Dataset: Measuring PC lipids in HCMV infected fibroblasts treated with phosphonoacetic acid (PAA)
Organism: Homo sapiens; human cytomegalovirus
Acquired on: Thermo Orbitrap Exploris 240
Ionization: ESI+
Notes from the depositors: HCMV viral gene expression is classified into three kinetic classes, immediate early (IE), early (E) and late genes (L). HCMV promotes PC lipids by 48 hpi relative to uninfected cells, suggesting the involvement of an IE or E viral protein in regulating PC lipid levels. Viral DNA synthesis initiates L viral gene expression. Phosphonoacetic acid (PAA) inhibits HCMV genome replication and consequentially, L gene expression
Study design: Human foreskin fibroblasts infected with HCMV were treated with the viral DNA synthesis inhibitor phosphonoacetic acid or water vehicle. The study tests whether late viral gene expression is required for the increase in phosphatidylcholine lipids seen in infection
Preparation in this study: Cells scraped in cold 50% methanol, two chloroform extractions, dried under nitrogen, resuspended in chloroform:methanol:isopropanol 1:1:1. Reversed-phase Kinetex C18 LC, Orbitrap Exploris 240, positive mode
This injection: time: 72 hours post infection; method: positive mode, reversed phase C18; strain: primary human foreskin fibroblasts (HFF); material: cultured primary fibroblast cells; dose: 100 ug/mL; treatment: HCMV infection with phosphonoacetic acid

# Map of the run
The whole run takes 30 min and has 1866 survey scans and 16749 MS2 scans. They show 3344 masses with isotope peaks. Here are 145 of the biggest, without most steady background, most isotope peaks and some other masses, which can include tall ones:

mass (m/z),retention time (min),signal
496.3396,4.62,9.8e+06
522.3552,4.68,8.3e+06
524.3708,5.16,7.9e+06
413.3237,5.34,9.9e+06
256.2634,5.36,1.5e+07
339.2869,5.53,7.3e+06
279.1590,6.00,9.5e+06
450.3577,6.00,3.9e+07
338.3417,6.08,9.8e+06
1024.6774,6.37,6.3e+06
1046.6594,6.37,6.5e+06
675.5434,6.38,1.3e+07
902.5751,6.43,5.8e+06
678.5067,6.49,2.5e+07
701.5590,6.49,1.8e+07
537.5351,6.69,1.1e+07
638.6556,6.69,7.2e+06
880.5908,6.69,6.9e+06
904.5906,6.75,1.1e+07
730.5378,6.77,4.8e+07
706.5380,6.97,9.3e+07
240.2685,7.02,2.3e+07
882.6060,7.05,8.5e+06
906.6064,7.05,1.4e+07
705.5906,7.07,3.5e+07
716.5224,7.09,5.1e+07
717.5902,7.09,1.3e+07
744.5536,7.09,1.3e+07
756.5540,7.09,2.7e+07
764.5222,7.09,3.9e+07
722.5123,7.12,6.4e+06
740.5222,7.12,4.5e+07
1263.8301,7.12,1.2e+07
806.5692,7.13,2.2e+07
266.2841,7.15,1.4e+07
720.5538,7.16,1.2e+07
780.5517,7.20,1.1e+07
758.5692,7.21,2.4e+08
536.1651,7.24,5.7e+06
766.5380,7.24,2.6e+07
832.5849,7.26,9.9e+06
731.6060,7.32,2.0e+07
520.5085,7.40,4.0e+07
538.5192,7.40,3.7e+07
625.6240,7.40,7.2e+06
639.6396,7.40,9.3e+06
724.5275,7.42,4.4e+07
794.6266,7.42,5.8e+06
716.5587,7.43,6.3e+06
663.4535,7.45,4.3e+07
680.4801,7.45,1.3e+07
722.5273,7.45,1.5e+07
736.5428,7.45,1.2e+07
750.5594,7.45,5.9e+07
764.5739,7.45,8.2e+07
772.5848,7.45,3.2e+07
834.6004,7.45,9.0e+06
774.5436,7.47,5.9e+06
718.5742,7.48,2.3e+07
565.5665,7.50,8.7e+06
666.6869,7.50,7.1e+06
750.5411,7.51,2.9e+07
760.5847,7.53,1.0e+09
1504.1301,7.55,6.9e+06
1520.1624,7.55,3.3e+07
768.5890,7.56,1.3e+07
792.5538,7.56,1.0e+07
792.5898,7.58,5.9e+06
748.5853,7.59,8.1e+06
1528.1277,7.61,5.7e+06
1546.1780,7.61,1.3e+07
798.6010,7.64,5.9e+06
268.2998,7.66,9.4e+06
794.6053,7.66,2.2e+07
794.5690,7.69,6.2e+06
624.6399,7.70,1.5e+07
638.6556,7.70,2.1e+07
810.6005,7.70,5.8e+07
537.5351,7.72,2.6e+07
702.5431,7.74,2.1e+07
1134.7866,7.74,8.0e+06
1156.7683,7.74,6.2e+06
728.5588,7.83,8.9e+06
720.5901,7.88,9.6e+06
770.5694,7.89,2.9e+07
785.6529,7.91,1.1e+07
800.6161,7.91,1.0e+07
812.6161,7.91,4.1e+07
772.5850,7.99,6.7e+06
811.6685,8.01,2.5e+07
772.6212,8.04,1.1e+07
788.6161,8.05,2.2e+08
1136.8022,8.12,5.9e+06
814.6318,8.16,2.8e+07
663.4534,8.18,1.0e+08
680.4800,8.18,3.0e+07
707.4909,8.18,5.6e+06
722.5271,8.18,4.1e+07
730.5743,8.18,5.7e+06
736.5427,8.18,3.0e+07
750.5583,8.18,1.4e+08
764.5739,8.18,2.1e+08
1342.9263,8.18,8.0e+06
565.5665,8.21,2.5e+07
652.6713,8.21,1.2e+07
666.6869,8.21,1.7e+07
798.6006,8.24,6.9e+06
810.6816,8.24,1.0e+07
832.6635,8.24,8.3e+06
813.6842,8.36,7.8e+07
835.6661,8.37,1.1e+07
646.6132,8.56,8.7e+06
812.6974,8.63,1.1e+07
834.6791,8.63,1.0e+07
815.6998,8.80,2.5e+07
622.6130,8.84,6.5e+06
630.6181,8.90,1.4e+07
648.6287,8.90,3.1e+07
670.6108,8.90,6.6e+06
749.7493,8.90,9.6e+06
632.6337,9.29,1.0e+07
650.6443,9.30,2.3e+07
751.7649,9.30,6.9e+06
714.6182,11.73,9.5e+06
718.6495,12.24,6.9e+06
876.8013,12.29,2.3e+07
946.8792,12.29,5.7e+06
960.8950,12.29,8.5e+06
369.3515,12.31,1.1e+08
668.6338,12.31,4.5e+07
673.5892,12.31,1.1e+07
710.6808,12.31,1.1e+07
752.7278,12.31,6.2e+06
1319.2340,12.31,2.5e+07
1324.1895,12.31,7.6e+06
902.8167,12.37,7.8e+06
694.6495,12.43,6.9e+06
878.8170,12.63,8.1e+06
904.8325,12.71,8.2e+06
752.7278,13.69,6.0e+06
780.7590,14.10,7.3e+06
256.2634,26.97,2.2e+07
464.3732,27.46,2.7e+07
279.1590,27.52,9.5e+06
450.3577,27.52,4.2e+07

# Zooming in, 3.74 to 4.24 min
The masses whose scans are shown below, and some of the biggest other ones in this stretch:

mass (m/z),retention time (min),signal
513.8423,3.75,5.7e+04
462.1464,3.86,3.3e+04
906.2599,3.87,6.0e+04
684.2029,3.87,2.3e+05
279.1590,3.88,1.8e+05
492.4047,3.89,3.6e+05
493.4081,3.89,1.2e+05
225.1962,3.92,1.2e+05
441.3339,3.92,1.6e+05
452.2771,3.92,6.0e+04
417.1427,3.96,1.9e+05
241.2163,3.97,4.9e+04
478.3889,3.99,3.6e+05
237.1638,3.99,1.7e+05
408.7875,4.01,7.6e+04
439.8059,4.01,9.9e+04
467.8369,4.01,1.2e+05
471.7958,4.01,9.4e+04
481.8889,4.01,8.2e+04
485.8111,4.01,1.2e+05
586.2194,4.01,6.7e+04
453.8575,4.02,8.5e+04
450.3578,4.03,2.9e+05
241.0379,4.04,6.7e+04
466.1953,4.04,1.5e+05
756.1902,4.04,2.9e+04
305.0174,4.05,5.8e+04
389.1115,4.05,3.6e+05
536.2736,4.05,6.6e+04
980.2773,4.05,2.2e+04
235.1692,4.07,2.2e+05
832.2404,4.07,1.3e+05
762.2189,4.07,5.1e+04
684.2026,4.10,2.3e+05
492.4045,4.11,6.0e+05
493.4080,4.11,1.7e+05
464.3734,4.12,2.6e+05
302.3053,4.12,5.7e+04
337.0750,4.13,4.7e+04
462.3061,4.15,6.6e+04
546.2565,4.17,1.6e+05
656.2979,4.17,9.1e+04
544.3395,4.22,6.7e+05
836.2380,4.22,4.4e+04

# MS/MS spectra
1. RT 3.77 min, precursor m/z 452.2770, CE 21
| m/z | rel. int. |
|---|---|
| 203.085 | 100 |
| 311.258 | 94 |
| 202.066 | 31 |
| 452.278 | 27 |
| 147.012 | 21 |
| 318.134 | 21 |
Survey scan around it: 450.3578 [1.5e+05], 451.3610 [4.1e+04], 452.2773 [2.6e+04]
lysophosphatidylethanolamine; LPE 16:1; C21H42NO7P; [M+H]+.
Peak assignments: 203.085 C16H11+ | 311.258 C19H35O3+ | 452.278 precursor

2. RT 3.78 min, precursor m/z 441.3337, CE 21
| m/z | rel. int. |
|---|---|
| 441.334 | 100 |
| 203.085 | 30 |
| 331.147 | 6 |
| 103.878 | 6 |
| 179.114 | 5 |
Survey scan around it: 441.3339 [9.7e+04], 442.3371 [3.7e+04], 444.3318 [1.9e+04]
Best ion formula, uncertain: C27H46NaO3+.

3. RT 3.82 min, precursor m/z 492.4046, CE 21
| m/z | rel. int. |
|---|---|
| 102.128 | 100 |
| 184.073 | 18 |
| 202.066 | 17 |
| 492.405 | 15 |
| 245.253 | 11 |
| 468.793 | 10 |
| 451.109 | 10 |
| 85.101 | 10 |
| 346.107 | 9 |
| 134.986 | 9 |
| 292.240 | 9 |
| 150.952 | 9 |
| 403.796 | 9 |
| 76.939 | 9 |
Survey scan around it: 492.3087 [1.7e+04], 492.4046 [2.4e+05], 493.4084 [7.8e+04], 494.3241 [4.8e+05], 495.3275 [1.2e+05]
[M+H]+ of C30H53NO4; a weak lead is CCCCCCNC(=O)CCC(C)C1CCC2C3C(O)CC4CC(O)CCC4(C)C3CC(O)C12C or something close to it. This scan alone may not settle the call. Confidence 0.67.
Candidates for C30H53NO4 [M+H]+, with the chance of each: 36% CCCCCCNC(=O)CCC(C)C1CCC2C3C(O)CC4CC(O)CCC4(C)C3CC(O)C12C | 5% CCCCCCNC(=O)CCC(C)C1CCC2C3C(O)C(O)C4CC(O)CCC4(C)C3CCC12C (in silico) | 59% something else
Peak assignments: 85.101 C6H13+ | 102.128 C6H16N+ | 492.405 precursor

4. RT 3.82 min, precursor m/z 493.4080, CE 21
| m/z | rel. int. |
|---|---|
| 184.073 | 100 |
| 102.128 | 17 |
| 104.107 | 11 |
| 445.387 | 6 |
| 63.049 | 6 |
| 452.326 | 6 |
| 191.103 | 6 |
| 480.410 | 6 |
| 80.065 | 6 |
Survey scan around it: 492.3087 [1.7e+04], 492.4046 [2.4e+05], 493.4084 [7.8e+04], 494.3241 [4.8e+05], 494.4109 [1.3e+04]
No formula scored well. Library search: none.

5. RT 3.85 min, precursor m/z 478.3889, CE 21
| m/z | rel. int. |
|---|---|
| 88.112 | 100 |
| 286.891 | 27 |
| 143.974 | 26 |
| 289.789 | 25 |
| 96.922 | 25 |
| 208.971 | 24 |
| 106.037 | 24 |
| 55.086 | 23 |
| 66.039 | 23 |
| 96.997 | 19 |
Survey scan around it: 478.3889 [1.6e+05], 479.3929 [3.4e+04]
Best ion formula, uncertain: C29H52NO4+. Much of the strong signal is not assigned to this ion.

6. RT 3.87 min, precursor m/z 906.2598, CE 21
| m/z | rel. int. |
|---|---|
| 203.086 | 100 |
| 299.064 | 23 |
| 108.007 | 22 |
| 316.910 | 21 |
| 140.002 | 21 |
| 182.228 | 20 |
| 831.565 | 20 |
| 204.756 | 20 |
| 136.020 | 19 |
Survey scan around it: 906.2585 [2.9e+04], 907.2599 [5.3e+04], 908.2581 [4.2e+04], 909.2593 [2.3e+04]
Likely siloxane background ion. This scan alone may not settle the call. Confidence 0.93.

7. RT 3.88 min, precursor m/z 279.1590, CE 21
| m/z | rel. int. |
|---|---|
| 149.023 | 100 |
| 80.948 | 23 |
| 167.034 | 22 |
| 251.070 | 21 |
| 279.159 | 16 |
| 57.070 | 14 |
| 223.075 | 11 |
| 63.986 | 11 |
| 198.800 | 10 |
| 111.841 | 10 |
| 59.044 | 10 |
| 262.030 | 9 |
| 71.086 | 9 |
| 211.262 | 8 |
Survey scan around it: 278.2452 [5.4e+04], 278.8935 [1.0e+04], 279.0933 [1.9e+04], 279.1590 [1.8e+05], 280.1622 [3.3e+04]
Likely formula C16H22O4 ([M+H]+, ion C16H23O4+). Confidence 0.92. Class: Benzene and substituted derivatives. This scan alone may not settle the call.
Candidates for C16H22O4 [M+H]+, with the chance of each: 27% Dibutyl phthalate, CCCCOC(=O)c1ccccc1C(=O)OCCCC | 5% Octyl hydrogen phthalate, CCCCCCCCOC(=O)c1ccccc1C(=O)O | 4% Diisobutyl phthalate, CC(C)COC(=O)c1ccccc1C(=O)OCC(C)C | 4% MEHP, CCCCC(CC)COC(=O)c1ccccc1C(=O)O | 60% something else
Peak assignments: 57.070 C4H9+ | 71.086 C5H11+ | 149.023 C8H5O3+ | 167.034 C8H7O4+ | 279.159 precursor

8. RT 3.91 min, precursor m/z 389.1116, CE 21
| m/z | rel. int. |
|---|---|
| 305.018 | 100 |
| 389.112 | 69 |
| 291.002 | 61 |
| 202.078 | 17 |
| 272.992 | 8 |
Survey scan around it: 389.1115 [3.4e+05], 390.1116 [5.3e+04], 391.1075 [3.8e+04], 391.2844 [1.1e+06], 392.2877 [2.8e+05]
Likely metal adduct ion. Confidence 0.75.

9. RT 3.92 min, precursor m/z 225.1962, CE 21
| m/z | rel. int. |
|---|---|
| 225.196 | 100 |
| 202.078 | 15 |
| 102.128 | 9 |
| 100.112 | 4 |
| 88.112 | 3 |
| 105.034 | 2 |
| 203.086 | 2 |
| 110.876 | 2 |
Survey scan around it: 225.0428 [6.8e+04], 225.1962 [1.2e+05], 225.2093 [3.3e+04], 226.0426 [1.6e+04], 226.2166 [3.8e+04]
Best ion formula, uncertain: C13H25N2O+.

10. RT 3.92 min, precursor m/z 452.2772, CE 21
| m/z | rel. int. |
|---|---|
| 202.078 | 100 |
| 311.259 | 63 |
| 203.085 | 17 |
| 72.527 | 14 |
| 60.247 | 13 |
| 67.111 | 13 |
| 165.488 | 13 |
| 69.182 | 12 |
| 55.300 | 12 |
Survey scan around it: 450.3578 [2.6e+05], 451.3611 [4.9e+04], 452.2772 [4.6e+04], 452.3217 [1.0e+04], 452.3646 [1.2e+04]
Likely formula C21H42NO7P ([M+H]+, ion C21H43NO7P+). Confidence 0.72.
Peak assignments: 203.085 C16H11+ | 311.259 C19H35O3+

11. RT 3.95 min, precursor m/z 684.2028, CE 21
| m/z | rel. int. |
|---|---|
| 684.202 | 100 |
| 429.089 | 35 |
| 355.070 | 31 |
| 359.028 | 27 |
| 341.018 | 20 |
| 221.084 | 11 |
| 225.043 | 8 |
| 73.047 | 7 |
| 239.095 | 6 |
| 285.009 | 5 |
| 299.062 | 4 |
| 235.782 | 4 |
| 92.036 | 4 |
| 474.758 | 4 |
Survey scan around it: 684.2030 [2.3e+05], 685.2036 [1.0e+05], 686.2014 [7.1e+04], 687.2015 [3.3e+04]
Likely siloxane background ion. Confidence 0.95.

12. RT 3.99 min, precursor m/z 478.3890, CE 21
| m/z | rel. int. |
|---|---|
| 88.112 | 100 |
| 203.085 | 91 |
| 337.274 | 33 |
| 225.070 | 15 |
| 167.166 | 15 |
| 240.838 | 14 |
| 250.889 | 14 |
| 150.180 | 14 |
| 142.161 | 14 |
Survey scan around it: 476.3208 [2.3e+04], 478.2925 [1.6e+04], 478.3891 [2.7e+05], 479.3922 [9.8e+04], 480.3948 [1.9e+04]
Best ion formula, uncertain: C29H52NO4+.

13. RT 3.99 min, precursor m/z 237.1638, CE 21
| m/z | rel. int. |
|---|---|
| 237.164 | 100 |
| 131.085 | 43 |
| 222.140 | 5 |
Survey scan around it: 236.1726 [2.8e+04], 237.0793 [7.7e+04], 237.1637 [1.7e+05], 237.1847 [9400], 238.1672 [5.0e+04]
The ion is C18H21+. Confidence 0.99.
Peak assignments: 131.085 C10H11+ | 222.140 C17H18+• | 237.164 precursor

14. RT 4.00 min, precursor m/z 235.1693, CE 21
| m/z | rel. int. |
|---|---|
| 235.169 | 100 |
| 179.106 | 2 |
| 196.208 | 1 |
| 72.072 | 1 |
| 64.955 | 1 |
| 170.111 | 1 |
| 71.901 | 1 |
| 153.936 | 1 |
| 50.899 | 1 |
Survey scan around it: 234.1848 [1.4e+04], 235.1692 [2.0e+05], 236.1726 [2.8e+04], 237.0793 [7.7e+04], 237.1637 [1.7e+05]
Best ion formula, uncertain: C15H23O2+.

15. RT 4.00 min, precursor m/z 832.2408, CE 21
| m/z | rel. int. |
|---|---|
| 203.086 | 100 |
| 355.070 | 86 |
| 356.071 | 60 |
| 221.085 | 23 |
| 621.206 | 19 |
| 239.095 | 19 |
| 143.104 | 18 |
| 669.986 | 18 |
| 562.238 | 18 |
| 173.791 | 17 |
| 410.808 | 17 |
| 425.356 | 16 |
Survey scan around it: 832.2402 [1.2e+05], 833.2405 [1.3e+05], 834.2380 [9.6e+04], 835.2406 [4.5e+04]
Likely siloxane background ion. This scan alone may not settle the call. Confidence 0.93.

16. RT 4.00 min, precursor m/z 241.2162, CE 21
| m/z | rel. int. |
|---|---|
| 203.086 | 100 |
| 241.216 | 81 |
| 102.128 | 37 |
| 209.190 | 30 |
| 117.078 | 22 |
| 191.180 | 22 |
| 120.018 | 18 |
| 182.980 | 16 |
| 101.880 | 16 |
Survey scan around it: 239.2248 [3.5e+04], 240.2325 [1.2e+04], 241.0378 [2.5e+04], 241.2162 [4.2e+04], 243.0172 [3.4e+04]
Best ion formula, uncertain: C15H29O2+. This scan alone may not settle the call.

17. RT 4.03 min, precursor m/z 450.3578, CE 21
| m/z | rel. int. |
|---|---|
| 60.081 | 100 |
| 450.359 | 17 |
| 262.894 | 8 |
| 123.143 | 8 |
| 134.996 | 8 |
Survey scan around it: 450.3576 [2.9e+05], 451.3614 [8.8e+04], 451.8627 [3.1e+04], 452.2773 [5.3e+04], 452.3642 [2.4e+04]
Best ion formula, uncertain: C27H48NO4+. Confidence 0.62.
Peak assignments: 60.081 C3H10N+ | 450.359 precursor

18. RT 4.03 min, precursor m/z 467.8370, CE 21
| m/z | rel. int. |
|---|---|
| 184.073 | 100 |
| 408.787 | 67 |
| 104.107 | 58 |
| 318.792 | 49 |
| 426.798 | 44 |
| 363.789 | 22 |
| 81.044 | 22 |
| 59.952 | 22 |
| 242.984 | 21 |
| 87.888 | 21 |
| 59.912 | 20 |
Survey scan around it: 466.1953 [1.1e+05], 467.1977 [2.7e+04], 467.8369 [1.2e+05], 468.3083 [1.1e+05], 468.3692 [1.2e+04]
Likely inorganic or metal-containing ion. This scan alone may not settle the call. Confidence 0.78. The spectrum may be mixed.

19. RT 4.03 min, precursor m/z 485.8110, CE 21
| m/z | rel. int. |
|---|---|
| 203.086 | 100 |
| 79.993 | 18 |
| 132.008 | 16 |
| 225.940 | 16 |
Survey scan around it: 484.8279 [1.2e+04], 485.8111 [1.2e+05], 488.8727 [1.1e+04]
Likely inorganic or metal-containing ion. This scan alone may not settle the call. Confidence 0.78.

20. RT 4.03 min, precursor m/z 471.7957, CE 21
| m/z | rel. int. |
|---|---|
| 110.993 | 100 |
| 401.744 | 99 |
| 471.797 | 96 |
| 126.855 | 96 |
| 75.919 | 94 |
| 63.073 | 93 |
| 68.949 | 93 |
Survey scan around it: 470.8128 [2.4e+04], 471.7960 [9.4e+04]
Likely inorganic or metal-containing ion. Confidence 0.65.

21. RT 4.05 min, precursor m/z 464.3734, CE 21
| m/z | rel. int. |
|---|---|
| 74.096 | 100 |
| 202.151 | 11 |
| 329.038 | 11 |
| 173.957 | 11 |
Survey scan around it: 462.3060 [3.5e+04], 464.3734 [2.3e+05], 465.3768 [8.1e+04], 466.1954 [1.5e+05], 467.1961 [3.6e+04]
Best ion formula, uncertain: C28H50NO4+. Confidence 0.89. Class: Steroids and steroid derivatives.
Peak assignments: 74.096 C4H12N+

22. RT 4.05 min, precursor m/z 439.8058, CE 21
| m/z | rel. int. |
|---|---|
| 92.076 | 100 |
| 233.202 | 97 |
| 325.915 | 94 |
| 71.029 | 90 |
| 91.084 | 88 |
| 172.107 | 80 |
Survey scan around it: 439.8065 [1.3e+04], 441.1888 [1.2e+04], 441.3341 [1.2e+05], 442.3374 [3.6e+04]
Likely inorganic or metal-containing ion. This scan alone may not settle the call. Confidence 0.78.

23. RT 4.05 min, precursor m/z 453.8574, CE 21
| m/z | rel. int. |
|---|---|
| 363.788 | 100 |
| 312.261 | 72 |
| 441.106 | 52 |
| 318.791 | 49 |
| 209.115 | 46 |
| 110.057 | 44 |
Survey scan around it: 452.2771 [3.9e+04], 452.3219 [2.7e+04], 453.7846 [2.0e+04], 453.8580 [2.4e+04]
Likely inorganic or metal-containing ion. This scan alone may not settle the call. Confidence 0.78.

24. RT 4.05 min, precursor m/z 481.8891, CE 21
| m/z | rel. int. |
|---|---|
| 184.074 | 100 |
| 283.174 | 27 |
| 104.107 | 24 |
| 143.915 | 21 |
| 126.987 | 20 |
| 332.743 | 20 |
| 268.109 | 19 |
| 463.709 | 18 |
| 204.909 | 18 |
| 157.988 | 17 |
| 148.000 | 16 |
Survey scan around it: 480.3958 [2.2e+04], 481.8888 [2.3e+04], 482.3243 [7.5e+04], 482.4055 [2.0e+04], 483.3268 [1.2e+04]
Likely inorganic or metal-containing ion. This scan alone may not settle the call. Confidence 0.78. The spectrum may be mixed.

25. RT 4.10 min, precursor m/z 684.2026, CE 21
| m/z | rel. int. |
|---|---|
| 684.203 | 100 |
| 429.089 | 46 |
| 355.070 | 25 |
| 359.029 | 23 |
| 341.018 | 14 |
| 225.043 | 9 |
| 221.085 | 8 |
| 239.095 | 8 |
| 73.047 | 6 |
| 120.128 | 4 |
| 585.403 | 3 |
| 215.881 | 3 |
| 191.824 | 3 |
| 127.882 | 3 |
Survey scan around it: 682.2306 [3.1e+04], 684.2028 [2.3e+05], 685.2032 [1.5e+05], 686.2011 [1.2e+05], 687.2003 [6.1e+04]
Likely siloxane background ion. Confidence 0.95.

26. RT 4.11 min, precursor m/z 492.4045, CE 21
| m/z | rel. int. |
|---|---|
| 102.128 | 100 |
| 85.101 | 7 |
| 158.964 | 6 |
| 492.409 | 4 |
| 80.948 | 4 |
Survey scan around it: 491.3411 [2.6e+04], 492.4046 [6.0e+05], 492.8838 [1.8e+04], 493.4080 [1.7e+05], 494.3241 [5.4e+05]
Best ion formula, uncertain: C30H54NO4+. Confidence 0.69.
Peak assignments: 85.101 C6H13+ | 102.128 C6H16N+ | 492.409 precursor

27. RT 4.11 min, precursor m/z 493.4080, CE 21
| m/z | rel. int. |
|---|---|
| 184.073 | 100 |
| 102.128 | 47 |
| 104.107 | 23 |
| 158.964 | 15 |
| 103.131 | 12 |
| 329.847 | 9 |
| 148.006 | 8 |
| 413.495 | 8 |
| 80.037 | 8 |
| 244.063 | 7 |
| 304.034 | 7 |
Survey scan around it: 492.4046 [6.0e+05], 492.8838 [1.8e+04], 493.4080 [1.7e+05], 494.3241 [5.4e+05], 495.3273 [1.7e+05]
No formula scored well. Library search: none.

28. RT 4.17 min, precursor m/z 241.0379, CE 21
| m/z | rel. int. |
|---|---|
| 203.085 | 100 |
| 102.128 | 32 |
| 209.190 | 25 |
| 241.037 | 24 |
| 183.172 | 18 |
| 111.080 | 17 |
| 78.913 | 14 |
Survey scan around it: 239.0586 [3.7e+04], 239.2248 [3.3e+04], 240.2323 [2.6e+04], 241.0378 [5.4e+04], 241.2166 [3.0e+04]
No formula scored well. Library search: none.

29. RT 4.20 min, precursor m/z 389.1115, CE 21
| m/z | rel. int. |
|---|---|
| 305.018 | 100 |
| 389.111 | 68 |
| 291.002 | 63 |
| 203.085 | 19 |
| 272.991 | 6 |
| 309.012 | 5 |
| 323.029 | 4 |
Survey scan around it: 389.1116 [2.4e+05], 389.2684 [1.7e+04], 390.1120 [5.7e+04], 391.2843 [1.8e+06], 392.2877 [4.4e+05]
Likely metal adduct ion. Confidence 0.75.

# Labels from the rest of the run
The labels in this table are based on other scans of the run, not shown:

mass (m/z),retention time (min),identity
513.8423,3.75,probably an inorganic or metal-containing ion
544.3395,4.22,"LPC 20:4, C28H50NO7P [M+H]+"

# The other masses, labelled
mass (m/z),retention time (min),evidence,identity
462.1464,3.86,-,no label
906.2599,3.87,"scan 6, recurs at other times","probably a siloxane background ion (perhaps background, or a peak's tail)"
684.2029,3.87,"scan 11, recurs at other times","probably a siloxane background ion (perhaps background, or a peak's tail)"
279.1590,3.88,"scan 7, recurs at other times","probably C16H22O4 [M+H]+ (perhaps background, or a peak's tail)"
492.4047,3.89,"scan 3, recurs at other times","tentatively CCCCCCNC(=O)CCC(C)C1CCC2C3C(O)CC4CC(O)CCC4(C)C3CC(O)C12C or an isomer, C30H53NO4 [M+H]+ (perhaps background, or a peak's tail)"
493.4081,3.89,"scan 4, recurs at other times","no label (perhaps background, or a peak's tail)"
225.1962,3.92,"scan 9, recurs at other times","tentatively C13H25N2O+ (perhaps background, or a peak's tail)"
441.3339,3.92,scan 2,tentatively C27H46NaO3+
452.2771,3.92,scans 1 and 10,"LPE 16:1, C21H42NO7P [M+H]+"
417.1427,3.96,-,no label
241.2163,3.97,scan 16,tentatively C15H29O2+
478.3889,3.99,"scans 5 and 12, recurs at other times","tentatively C29H52NO4+ (the spectrum may be mixed) (perhaps background, or a peak's tail)"
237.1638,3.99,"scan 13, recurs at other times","C18H21+ (perhaps background, or a peak's tail)"
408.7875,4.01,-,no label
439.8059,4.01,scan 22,probably an inorganic or metal-containing ion
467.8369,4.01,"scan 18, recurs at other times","probably an inorganic or metal-containing ion (perhaps background, or a peak's tail)"
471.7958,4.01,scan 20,probably an inorganic or metal-containing ion
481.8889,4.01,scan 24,probably an inorganic or metal-containing ion
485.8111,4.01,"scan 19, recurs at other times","probably an inorganic or metal-containing ion (perhaps background, or a peak's tail)"
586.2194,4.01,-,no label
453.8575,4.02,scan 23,probably an inorganic or metal-containing ion
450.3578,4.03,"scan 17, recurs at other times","tentatively C27H48NO4+ (perhaps background, or a peak's tail)"
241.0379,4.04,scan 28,no label
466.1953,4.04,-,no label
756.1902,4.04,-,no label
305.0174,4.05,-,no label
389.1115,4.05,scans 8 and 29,probably a metal adduct ion
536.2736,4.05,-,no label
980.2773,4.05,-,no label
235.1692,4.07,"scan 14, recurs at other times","tentatively C15H23O2+ (perhaps background, or a peak's tail)"
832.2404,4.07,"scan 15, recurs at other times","probably a siloxane background ion (perhaps background, or a peak's tail)"
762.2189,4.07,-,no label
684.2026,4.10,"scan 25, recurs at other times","probably a siloxane background ion (perhaps background, or a peak's tail)"
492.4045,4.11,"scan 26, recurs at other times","tentatively C30H54NO4+ (perhaps background, or a peak's tail)"
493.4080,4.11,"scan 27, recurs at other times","no label (perhaps background, or a peak's tail)"
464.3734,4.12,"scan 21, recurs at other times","tentatively C28H50NO4+ (perhaps background, or a peak's tail)"
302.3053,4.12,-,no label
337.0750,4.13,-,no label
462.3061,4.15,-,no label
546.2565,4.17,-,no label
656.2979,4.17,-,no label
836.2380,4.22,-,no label